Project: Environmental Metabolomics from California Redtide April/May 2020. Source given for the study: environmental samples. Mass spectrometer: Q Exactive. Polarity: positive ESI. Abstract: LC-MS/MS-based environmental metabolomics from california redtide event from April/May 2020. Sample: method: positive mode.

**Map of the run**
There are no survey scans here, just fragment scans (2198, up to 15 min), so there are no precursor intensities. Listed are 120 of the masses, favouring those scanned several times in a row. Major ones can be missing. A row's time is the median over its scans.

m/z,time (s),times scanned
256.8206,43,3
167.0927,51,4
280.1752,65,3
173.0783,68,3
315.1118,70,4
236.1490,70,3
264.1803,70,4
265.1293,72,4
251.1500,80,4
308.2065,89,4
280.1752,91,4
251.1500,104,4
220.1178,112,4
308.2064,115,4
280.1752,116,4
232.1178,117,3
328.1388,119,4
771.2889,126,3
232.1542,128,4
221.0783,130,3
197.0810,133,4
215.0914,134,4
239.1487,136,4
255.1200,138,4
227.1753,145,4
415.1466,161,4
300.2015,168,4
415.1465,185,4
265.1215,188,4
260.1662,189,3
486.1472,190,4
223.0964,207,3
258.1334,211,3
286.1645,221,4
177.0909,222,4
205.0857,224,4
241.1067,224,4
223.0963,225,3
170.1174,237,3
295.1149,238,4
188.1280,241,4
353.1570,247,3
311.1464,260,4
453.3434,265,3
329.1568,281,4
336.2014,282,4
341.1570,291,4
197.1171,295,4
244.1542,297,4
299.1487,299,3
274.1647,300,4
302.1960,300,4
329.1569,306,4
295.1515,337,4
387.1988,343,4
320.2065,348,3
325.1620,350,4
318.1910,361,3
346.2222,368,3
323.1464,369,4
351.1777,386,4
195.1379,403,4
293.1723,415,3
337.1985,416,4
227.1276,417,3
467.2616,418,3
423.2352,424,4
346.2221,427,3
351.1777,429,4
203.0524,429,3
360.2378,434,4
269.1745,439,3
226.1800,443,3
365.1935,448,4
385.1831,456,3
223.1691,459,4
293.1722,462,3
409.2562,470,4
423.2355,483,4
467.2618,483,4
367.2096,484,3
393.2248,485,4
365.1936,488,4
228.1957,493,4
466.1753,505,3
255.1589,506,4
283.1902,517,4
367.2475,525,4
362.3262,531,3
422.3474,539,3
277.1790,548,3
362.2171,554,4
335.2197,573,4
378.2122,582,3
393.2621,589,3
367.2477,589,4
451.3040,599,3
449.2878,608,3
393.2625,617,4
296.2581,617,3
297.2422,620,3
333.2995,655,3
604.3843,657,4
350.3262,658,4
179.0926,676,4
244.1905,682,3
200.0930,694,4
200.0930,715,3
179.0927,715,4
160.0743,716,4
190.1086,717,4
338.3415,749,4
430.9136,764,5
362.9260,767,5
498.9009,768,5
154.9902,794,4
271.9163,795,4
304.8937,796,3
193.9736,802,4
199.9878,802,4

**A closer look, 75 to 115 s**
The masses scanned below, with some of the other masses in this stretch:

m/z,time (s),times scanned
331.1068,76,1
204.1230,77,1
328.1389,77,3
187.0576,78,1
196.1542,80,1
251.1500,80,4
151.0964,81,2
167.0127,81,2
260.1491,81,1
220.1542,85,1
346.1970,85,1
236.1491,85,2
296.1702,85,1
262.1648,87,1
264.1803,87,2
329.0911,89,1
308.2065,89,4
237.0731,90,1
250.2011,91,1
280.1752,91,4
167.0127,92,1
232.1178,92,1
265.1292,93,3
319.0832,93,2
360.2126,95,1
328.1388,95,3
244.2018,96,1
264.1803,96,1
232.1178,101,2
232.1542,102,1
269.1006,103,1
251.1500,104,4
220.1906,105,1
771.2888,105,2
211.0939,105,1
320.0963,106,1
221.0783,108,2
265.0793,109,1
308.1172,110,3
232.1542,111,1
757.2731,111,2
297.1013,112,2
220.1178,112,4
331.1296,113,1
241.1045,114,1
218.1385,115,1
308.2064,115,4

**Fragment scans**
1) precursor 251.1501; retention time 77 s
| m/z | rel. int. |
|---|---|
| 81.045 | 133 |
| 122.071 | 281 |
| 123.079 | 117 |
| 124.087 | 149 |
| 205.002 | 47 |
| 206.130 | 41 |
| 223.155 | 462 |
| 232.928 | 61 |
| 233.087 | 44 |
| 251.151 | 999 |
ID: Tentatively CC(=CCCO)N(C=O)Cc1cnc(C)nc1N or a related isomer (C12H18N4O2, [M+H]+). Estimated probability 0.50. Class: Diazines.
Peak formulas, by exact mass: 81.045 C4H5N2+; 122.071 C6H8N3+; 124.087 C6H10N3+; 206.130 C11H16N3O+ (CH3NO lost); 223.155 C11H19N4O+ (CO lost); 251.151 C12H19N4O2+ (precursor)

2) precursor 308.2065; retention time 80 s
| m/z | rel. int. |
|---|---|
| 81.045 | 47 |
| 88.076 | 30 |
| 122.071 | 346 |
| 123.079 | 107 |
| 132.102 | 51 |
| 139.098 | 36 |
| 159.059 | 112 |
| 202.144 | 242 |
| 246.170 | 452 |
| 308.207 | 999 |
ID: Ion formula probably C14H30NO6+. Estimated probability 0.51.
Peak formulas, by exact mass: 88.076 C4H10NO+; 132.102 C6H14NO2+; 202.144 C10H20NO3+; 246.170 C12H24NO4+ (C2H6O2 lost); 308.207 C14H30NO6+ (precursor)

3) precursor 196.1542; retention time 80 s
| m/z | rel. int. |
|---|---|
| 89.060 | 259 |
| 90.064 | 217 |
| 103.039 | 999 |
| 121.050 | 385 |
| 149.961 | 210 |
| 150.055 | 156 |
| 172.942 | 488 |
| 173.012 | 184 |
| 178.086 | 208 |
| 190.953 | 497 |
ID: Ion formula probably C8H22NO4+. The call may need more than this one scan.

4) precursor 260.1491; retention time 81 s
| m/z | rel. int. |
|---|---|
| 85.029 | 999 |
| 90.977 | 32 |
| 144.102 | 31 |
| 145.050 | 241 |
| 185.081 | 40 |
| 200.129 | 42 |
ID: acylcarnitine; CAR 5:1;O; C12H21NO5; [M+H]+.
Peak formulas, by exact mass: 85.029 C4H5O2+; 145.050 C6H9O4+; 200.129 C10H18NO3+ (C2H4O2 lost)

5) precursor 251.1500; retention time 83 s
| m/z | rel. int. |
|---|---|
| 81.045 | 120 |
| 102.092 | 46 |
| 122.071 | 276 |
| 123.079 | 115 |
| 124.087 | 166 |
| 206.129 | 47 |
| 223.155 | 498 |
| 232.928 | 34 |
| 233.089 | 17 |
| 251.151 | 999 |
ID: C12H19N4O2+; most likely C12H18N4O2 as [M+H]+. No structure assigned. Estimated probability 0.73. Class: Diazines.
Structure candidates for C12H18N4O2 [M+H]+, most likely first: CC(=CCCO)N(C=O)Cc1cnc(C)nc1N (19%); CCC(=O)C(C)N(C=O)Cc1cnc(C)nc1N (in silico) (9%); none of these (72%)
Peak formulas, by exact mass: 81.045 C4H5N2+; 102.092 C5H12NO+; 122.071 C6H8N3+; 124.087 C6H10N3+; 206.129 C11H16N3O+ (CH3NO lost); 223.155 C11H19N4O+ (CO lost); 251.151 C12H19N4O2+ (precursor)

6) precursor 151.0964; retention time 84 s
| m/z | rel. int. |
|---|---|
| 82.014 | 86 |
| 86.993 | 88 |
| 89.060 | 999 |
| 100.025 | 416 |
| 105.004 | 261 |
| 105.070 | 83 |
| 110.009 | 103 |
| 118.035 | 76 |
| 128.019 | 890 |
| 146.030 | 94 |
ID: Likely Triethylene glycol, OCCOCCOCCO (C6H14O4, [M+H]+). Much of the strong signal is not assigned to this ion.

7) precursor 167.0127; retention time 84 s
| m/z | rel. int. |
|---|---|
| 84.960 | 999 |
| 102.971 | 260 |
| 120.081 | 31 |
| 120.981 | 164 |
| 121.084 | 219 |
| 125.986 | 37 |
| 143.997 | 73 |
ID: Reads as inorganic or metal-containing ion. This scan alone may not settle the call. Estimated probability 0.78.

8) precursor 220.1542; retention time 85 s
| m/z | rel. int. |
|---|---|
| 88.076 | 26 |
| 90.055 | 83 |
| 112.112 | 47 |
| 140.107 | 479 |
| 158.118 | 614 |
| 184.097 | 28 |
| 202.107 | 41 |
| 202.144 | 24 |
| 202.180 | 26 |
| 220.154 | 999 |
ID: C10H22NO4+; most likely C10H21NO4 as [M+H]+. No structure assigned. Estimated probability 0.94.
Peak formulas, by exact mass: 88.076 C4H10NO+; 90.055 C3H8NO2+; 112.112 C7H14N+; 140.107 C8H14NO+; 158.118 C8H16NO2+ (C2H6O2 lost); 220.154 C10H22NO4+ (precursor)

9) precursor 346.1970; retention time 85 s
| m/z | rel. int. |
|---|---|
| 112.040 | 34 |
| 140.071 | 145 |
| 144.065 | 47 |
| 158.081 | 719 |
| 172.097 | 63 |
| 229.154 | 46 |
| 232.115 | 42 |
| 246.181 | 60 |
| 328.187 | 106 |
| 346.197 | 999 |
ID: C15H28N3O6+; most likely C15H27N3O6 as [M+H]+. No structure assigned. Estimated probability 0.98. Class: Carboxylic acids and derivatives.
Structure candidates for C15H27N3O6 [M+H]+, most likely first: O=C(O)CCC(=O)NCCCCNCCCNC(=O)CCC(=O)O (in silico) (22%); none of these (78%)
Peak formulas, by exact mass: 112.040 C5H6NO2+; 140.071 C7H10NO2+; 144.065 C6H10NO3+; 158.081 C7H12NO3+; 172.097 C8H14NO3+; 229.154 C11H21N2O3+; 246.181 C11H24N3O3+; 328.187 C15H26N3O5+ (H2O lost); 346.197 C15H28N3O6+ (precursor)

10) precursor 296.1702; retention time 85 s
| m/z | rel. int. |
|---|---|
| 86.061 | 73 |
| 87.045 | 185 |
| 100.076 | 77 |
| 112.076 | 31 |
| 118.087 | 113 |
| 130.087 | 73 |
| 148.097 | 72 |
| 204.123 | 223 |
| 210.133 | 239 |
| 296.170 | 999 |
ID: C12H26NO7+; most likely C12H25NO7 as [M+H]+. No structure assigned. Estimated probability 0.73.
Peak formulas, by exact mass: 86.061 C4H8NO+; 87.045 C4H7O2+; 100.076 C5H10NO+; 112.076 C6H10NO+; 118.087 C5H12NO2+; 130.087 C6H12NO2+; 148.097 C6H14NO3+; 204.123 C9H18NO4+ (C3H8O3 lost); 210.133 C8H20NO5+ (C4H6O2 lost); 296.170 C12H26NO7+ (precursor)

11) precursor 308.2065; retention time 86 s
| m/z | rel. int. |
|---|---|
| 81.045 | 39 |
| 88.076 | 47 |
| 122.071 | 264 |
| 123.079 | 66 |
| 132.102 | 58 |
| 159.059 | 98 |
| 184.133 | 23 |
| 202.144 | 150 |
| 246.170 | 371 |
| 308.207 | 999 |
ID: Ion formula probably C14H30NO6+. Estimated probability 0.51.
Peak formulas, by exact mass: 88.076 C4H10NO+; 132.102 C6H14NO2+; 202.144 C10H20NO3+; 246.170 C12H24NO4+ (C2H6O2 lost); 308.207 C14H30NO6+ (precursor)

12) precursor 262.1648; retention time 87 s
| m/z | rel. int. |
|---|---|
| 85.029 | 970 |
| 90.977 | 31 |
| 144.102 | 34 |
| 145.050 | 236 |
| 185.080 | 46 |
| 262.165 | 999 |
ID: acylcarnitine; CAR 5:0;O; C12H23NO5; [M+H]+.
Peak formulas, by exact mass: 85.029 C4H5O2+; 145.050 C6H9O4+; 185.080 C9H13O4+; 262.165 C12H24NO5+ (precursor)

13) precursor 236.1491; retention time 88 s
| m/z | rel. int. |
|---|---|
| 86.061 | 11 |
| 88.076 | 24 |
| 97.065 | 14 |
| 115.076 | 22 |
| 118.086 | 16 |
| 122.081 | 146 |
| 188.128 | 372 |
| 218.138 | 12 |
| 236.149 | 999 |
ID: Composition C10H22NO5+; not identified further. Estimated probability 1.00.
Peak formulas, by exact mass: 88.076 C4H10NO+; 115.076 C6H11O2+; 118.086 C5H12NO2+; 122.081 C4H12NO3+; 188.128 C9H18NO3+ (CH4O2 lost); 236.149 C10H22NO5+ (precursor)

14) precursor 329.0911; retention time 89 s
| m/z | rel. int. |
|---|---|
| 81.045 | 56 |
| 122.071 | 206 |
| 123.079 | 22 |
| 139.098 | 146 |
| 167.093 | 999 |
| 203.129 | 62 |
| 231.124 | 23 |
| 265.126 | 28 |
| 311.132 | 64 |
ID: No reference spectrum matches. Formula candidates: C12H17N4O5S+, score 0.52; C15H14ClN6O+, score 0.40. The first would be C12H16N4O5S as [M+H]+. Assuming C12H17N4O5S+: assigned ions: 203.129 C11H15N4+, 139.098 C6H11N4+, 122.071 C6H8N3+, 81.045 C4H5N2+.

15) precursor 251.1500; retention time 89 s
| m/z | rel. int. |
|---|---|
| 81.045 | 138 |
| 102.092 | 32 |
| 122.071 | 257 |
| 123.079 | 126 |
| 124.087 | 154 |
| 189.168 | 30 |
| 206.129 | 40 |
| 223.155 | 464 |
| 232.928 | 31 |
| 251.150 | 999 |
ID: C12H19N4O2+; most likely C12H18N4O2 as [M+H]+. No structure assigned. Estimated probability 0.73. Class: Diazines.
Structure candidates for C12H18N4O2 [M+H]+, most likely first: CC(=CCCO)N(C=O)Cc1cnc(C)nc1N (19%); CCC(=O)C(C)N(C=O)Cc1cnc(C)nc1N (in silico) (9%); none of these (72%)
Peak formulas, by exact mass: 81.045 C4H5N2+; 102.092 C5H12NO+; 122.071 C6H8N3+; 124.087 C6H10N3+; 206.129 C11H16N3O+ (CH3NO lost); 223.155 C11H19N4O+ (CO lost); 251.150 C12H19N4O2+ (precursor)

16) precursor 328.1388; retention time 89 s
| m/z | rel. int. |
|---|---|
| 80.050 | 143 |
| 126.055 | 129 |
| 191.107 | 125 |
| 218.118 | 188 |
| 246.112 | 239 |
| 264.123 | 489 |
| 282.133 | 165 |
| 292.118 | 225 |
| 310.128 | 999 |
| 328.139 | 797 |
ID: C15H22NO7+; most likely C15H21NO7 as [M+H]+. No structure assigned. Estimated probability 0.92. Class: Carboxylic acids and derivatives.
Structure candidates for C15H21NO7 [M+H]+, most likely first: CC(=CC1OC(=O)C(C)C1O)C1CNC(C(=O)O)C1CC(=O)O (19%); CC(=CCC(=O)C(C)C(=O)O)C1CNC(C(=O)O)C1CC(=O)O (6%); none of these (75%)
Peak formulas, by exact mass: 80.050 C5H6N+; 126.055 C6H8NO2+; 191.107 C12H15O2+; 218.118 C13H16NO2+; 246.112 C14H16NO3+; 264.123 C14H18NO4+ (CH2O2 + H2O lost); 292.118 C15H18NO5+ (2 H2O lost); 328.139 C15H22NO7+ (precursor)

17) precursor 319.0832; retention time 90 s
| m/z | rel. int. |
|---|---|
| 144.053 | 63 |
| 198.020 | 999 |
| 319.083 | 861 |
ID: Ion formula probably C12H16N4NaO3S+. Another ion of the same compound would help confirm this. Estimated probability 0.71.
Peak formulas, by exact mass: 144.053 C6H7N3Na+; 198.020 C6H9NNaO3S+; 319.083 C12H16N4NaO3S+ (precursor)

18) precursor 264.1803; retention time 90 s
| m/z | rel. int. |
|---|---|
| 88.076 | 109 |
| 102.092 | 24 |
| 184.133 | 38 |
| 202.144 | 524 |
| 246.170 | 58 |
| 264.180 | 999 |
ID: C12H26NO5+; most likely C12H25NO5 as [M+H]+. No structure assigned. Estimated probability 0.95.
Structure candidates for C12H25NO5 [M+H]+, most likely first: O=C(O)CCCCCN(CCO)CCOCCO (in silico) (19%); none of these (81%)
Peak formulas, by exact mass: 88.076 C4H10NO+; 102.092 C5H12NO+; 184.133 C10H18NO2+; 202.144 C10H20NO3+ (C2H6O2 lost); 246.170 C12H24NO4+ (H2O lost); 264.180 C12H26NO5+ (precursor)

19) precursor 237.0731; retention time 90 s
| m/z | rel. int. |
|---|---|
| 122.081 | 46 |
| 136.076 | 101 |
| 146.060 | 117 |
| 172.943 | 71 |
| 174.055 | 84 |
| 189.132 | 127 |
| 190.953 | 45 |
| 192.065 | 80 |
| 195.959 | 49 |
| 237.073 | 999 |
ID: Composition C10H14NaO5+; not identified further. Another ion of the same compound would help confirm this.

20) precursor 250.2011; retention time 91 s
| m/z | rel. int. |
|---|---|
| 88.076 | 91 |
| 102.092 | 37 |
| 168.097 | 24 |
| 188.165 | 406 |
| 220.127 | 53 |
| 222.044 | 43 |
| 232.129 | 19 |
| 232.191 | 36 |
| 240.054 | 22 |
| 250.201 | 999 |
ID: Ion formula probably C12H28NO4+. Estimated probability 0.67.
Peak formulas, by exact mass: 88.076 C4H10NO+; 102.092 C5H12NO+; 188.165 C10H22NO2+ (C2H6O2 lost); 232.191 C12H26NO3+ (H2O lost); 250.201 C12H28NO4+ (precursor)

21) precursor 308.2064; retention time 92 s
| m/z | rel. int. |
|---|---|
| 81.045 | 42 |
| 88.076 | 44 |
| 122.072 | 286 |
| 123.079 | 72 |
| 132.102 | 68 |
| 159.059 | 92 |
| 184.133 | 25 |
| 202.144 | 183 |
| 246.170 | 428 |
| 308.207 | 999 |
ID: Ion formula probably C14H30NO6+. Estimated probability 0.51.
Peak formulas, by exact mass: 88.076 C4H10NO+; 132.102 C6H14NO2+; 202.144 C10H20NO3+; 246.170 C12H24NO4+ (C2H6O2 lost); 308.207 C14H30NO6+ (precursor)

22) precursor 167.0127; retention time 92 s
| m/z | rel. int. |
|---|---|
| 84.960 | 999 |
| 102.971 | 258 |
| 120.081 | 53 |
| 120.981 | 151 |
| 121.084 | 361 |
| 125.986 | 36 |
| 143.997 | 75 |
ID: Reads as inorganic or metal-containing ion. This scan alone may not settle the call. Estimated probability 0.78.

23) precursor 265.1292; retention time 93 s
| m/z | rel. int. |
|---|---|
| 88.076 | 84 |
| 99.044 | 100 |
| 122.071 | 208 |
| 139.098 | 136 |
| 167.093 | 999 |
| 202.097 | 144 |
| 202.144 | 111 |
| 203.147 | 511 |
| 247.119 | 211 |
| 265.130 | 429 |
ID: C12H17N4O3+; most likely C12H16N4O3 as [M+H]+. No structure assigned. Estimated probability 0.72.
Peak formulas, by exact mass: 88.076 C4H10NO+; 99.044 C5H7O2+; 122.071 C6H8N3+; 139.098 C6H11N4+; 167.093 C7H11N4O+ (C5H6O2 lost); 202.097 C11H12N3O+ (CH5NO2 lost); 247.119 C12H15N4O2+ (H2O lost); 265.130 C12H17N4O3+ (precursor)

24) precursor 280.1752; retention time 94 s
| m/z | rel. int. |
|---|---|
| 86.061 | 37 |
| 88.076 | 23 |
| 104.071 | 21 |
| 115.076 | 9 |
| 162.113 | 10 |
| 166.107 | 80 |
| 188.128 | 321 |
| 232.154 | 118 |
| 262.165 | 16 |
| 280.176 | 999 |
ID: C12H26NO6+; most likely C12H25NO6 as [M+H]+. No structure assigned. Estimated probability 0.82.
Peak formulas, by exact mass: 86.061 C4H8NO+; 88.076 C4H10NO+; 104.071 C4H10NO2+; 166.107 C6H16NO4+; 188.128 C9H18NO3+ (C3H8O3 lost); 232.154 C11H22NO4+ (CH4O2 lost); 262.165 C12H24NO5+ (H2O lost); 280.176 C12H26NO6+ (precursor)

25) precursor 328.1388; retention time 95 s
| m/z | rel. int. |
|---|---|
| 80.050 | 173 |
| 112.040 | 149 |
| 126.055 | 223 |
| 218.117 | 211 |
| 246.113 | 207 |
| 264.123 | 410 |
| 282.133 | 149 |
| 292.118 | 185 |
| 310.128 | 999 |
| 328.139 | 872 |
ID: C15H22NO7+; most likely C15H21NO7 as [M+H]+. No structure assigned. Estimated probability 0.96. Class: Carboxylic acids and derivatives.
Structure candidates for C15H21NO7 [M+H]+, most likely first: CC(=CC1OC(=O)C(C)C1O)C1CNC(C(=O)O)C1CC(=O)O (11%); CC(=CCC(=O)C(C)C(=O)O)C1CNC(C(=O)O)C1CC(=O)O (5%); none of these (84%)
Peak formulas, by exact mass: 80.050 C5H6N+; 112.040 C5H6NO2+; 126.055 C6H8NO2+; 218.117 C13H16NO2+; 246.113 C14H16NO3+; 264.123 C14H18NO4+ (CH2O2 + H2O lost); 282.133 C14H20NO5+ (CH2O2 lost); 292.118 C15H18NO5+ (2 H2O lost); 310.128 C15H20NO6+ (H2O lost); 328.139 C15H22NO7+ (precursor)

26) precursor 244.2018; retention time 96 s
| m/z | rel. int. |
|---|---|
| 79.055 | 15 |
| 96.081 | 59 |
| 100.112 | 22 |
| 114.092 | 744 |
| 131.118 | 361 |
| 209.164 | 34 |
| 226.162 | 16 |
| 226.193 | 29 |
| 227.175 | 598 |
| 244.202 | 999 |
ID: Composition C12H26N3O2+; not identified further. Estimated probability 1.00.
Peak formulas, by exact mass: 96.081 C6H10N+; 114.092 C6H12NO+; 131.118 C6H15N2O+; 209.164 C12H21N2O+ (H2O + NH3 lost); 227.175 C12H23N2O2+ (NH3 lost); 244.202 C12H26N3O2+ (precursor)

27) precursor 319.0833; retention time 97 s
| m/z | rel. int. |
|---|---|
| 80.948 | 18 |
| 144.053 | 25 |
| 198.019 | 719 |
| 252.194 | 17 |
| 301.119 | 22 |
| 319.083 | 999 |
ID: Ion formula probably C12H16N4NaO3S+. Another ion of the same compound would help confirm this. Estimated probability 0.71.
Peak formulas, by exact mass: 198.019 C6H9NNaO3S+; 319.083 C12H16N4NaO3S+ (precursor)

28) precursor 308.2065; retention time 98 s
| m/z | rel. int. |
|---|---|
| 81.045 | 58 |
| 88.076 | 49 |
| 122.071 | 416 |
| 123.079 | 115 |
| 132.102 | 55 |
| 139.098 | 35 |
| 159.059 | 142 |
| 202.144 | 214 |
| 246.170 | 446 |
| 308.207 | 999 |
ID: Ion formula probably C14H30NO6+. Estimated probability 0.51.
Peak formulas, by exact mass: 88.076 C4H10NO+; 132.102 C6H14NO2+; 202.144 C10H20NO3+; 246.170 C12H24NO4+ (C2H6O2 lost); 308.207 C14H30NO6+ (precursor)

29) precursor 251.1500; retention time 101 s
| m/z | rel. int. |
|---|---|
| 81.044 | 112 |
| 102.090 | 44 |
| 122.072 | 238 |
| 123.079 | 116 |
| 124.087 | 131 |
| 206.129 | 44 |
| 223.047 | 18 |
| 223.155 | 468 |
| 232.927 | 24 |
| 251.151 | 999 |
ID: C12H19N4O2+; most likely C12H18N4O2 as [M+H]+. No structure assigned. Estimated probability 0.77. Class: Diazines.
Structure candidates for C12H18N4O2 [M+H]+, most likely first: CC(=CCCO)N(C=O)Cc1cnc(C)nc1N (30%); CCC(=O)C(C)N(C=O)Cc1cnc(C)nc1N (in silico) (6%); none of these (64%)
Peak formulas, by exact mass: 81.044 C4H5N2+; 122.072 C6H8N3+; 124.087 C6H10N3+; 206.129 C11H16N3O+ (CH3NO lost); 223.155 C11H19N4O+ (CO lost); 251.151 C12H19N4O2+ (precursor)

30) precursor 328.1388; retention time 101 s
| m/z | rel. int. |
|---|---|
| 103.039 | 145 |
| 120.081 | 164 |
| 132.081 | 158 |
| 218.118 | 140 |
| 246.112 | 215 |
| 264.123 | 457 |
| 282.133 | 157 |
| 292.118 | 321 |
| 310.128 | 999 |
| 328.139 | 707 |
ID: C15H22NO7+; most likely C15H21NO7 as [M+H]+. No structure assigned. Estimated probability 0.92. Class: Carboxylic acids and derivatives.
Peak formulas, by exact mass: 103.039 C4H7O3+; 120.081 C8H10N+; 132.081 C9H10N+; 218.118 C13H16NO2+; 264.123 C14H18NO4+ (CH2O2 + H2O lost); 282.133 C14H20NO5+ (CH2O2 lost); 292.118 C15H18NO5+ (2 H2O lost); 328.139 C15H22NO7+ (precursor)

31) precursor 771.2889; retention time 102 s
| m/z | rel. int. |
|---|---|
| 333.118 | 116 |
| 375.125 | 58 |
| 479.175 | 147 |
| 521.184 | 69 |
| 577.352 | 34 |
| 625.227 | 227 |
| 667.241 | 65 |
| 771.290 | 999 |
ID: C30H52NaO21+; most likely C30H52O21 as [M+Na]+. No structure assigned.

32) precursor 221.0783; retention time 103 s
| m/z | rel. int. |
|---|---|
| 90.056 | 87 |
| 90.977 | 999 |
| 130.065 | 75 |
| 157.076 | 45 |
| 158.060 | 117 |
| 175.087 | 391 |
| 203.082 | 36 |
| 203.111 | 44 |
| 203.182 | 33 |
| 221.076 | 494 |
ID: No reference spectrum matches. No confident formula. Fragments with one fitting formula: 130.065 C9H8N+, 90.056 C3H8NO2+.

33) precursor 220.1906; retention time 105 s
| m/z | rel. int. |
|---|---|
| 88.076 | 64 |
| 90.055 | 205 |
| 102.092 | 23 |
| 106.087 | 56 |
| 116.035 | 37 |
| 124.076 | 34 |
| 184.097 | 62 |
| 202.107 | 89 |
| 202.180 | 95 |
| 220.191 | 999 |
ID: Composition C11H26NO3+; not identified further. Estimated probability 0.94.
Peak formulas, by exact mass: 88.076 C4H10NO+; 90.055 C3H8NO2+; 102.092 C5H12NO+; 106.087 C4H12NO2+; 202.180 C11H24NO2+ (H2O lost); 220.191 C11H26NO3+ (precursor)

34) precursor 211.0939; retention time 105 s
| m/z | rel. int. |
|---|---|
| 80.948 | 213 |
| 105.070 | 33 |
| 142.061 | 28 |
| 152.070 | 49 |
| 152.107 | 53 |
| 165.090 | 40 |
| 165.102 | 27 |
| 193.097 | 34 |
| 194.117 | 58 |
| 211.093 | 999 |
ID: Ion formula probably C9H16NaO4+. Another ion of the same compound would help confirm this.

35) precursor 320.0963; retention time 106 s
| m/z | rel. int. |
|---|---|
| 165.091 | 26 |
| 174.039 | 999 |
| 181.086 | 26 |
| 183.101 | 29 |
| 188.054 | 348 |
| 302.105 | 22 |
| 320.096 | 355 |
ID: Ion formula probably C11H15N5NaO5+. Estimated probability 0.64.
Structure candidates for C11H15N5O5 [M+Na]+, most likely first: 2-O-Methylguanosine, COC1C(O)C(CO)OC1n1cnc2c(=O)[nH]c(N)nc21 (18%); CC1(O)C(O)C(CO)OC1n1cnc2c(=O)[nH]c(N)nc21 (5%); none of these (77%)
Peak formulas, by exact mass: 174.039 C5H5N5NaO+; 188.054 C6H7N5NaO+; 320.096 C11H15N5NaO5+ (precursor)

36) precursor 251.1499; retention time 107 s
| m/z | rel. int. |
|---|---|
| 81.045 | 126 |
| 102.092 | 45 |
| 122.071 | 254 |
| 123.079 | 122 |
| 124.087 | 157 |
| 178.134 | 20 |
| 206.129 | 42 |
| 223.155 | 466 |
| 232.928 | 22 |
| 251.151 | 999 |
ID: C12H19N4O2+; most likely C12H18N4O2 as [M+H]+. No structure assigned. Estimated probability 0.77. Class: Diazines.
Structure candidates for C12H18N4O2 [M+H]+, most likely first: CC(=CCCO)N(C=O)Cc1cnc(C)nc1N (30%); CCC(=O)C(C)N(C=O)Cc1cnc(C)nc1N (in silico) (6%); none of these (64%)
Peak formulas, by exact mass: 81.045 C4H5N2+; 102.092 C5H12NO+; 122.071 C6H8N3+; 124.087 C6H10N3+; 178.134 C10H16N3+ (C2H3NO2 lost); 206.129 C11H16N3O+ (CH3NO lost); 223.155 C11H19N4O+ (CO lost); 251.151 C12H19N4O2+ (precursor)

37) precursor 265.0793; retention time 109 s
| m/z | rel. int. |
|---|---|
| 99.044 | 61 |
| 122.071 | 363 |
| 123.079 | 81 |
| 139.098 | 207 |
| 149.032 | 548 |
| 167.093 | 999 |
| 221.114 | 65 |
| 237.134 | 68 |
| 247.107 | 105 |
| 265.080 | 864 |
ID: Ion formula probably C10H14N2NaO5+. The call may need more than this one scan. Estimated probability 0.83.
Structure candidates for C10H14N2O5 [M+Na]+, most likely first: Thymidine, Cc1cn(C2CC(O)C(CO)O2)c(=O)[nH]c1=O (49%); Cc1cn(C2OCC(O)C2CO)c(=O)nc1O (3%); none of these (48%)
Peak formulas, by exact mass: 99.044 C5H7O2+; 149.032 C5H6N2NaO2+; 265.080 C10H14N2NaO5+ (precursor)

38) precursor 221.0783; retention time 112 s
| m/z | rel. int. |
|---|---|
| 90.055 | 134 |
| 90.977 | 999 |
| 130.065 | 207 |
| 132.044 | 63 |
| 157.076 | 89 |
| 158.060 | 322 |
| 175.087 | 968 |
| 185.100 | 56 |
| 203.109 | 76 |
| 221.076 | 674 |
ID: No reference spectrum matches. No confident formula. Fragments with one fitting formula: 157.076 C10H9N2+, 130.065 C9H8N+, 90.055 C3H8NO2+. Often a marker: 130.065 (indole methylene); isomers are possible.

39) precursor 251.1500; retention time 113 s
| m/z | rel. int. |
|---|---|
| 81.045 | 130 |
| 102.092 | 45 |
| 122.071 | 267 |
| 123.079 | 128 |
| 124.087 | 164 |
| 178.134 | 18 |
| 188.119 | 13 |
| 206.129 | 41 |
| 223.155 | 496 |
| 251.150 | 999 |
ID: C12H19N4O2+; most likely C12H18N4O2 as [M+H]+. No structure assigned. Estimated probability 0.74. Class: Diazines.
Structure candidates for C12H18N4O2 [M+H]+, most likely first: CC(=CCCO)N(C=O)Cc1cnc(C)nc1N (19%); CCC(=O)C(C)N(C=O)Cc1cnc(C)nc1N (in silico) (9%); none of these (72%)
Peak formulas, by exact mass: 81.045 C4H5N2+; 102.092 C5H12NO+; 122.071 C6H8N3+; 124.087 C6H10N3+; 206.129 C11H16N3O+ (CH3NO lost); 223.155 C11H19N4O+ (CO lost); 251.150 C12H19N4O2+ (precursor)

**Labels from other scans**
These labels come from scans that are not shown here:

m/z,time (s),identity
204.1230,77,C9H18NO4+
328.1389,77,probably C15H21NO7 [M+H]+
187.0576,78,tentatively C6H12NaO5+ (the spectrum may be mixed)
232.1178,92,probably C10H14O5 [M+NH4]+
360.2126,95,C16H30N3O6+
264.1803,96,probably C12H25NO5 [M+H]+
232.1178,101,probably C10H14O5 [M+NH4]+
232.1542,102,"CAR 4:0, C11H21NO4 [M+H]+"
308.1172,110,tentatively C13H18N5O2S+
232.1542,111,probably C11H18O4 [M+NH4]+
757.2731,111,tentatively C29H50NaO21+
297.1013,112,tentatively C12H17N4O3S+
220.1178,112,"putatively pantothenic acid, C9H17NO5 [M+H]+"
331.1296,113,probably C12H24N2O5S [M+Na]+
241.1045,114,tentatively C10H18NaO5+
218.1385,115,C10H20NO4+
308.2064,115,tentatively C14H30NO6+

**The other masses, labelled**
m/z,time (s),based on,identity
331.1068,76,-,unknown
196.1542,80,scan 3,tentatively C8H22NO4+
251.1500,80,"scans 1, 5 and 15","tentatively CC(=CCCO)N(C=O)Cc1cnc(C)nc1N or an isomer, C12H18N4O2 [M+H]+"
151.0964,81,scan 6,"likely Triethylene glycol, C6H14O4 [M+H]+ (the spectrum may be mixed), usually a lab contaminant"
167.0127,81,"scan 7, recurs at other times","probably an inorganic or metal-containing ion (perhaps background, or a peak's tail)"
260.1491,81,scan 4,"CAR 5:1;O, C12H21NO5 [M+H]+"
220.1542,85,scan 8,probably C10H21NO4 [M+H]+
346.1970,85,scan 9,probably C15H27N3O6 [M+H]+
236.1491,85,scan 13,C10H22NO5+
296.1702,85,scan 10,probably C12H25NO7 [M+H]+
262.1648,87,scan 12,"CAR 5:0;O, C12H23NO5 [M+H]+"
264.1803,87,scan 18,probably C12H25NO5 [M+H]+
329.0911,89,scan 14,unknown
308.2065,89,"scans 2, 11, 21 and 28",tentatively C14H30NO6+
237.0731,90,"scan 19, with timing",probably [M+Na]+ of the molecule that gives 232.1178 (C10H14O5)
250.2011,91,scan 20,tentatively C12H28NO4+
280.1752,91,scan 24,probably C12H25NO6 [M+H]+
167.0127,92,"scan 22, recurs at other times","probably an inorganic or metal-containing ion (perhaps background, or a peak's tail)"
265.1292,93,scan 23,probably C12H16N4O3 [M+H]+
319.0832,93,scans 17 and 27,tentatively C12H16N4NaO3S+
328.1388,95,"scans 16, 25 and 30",probably C15H21NO7 [M+H]+
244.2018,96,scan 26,C12H26N3O2+
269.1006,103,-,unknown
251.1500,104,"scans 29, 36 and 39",probably C12H18N4O2 [M+H]+
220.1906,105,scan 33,C11H26NO3+
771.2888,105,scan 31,probably C30H52O21 [M+Na]+
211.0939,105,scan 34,tentatively C9H16NaO4+
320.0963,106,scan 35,tentatively C11H15N5NaO5+
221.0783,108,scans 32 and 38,unknown
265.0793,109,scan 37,tentatively C10H14N2NaO5+

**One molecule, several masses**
- At 92 s, 2 masses probably come from one molecule, C10H14O5: 232.1178 [M+NH4]+ and 237.0731 [M+Na]+.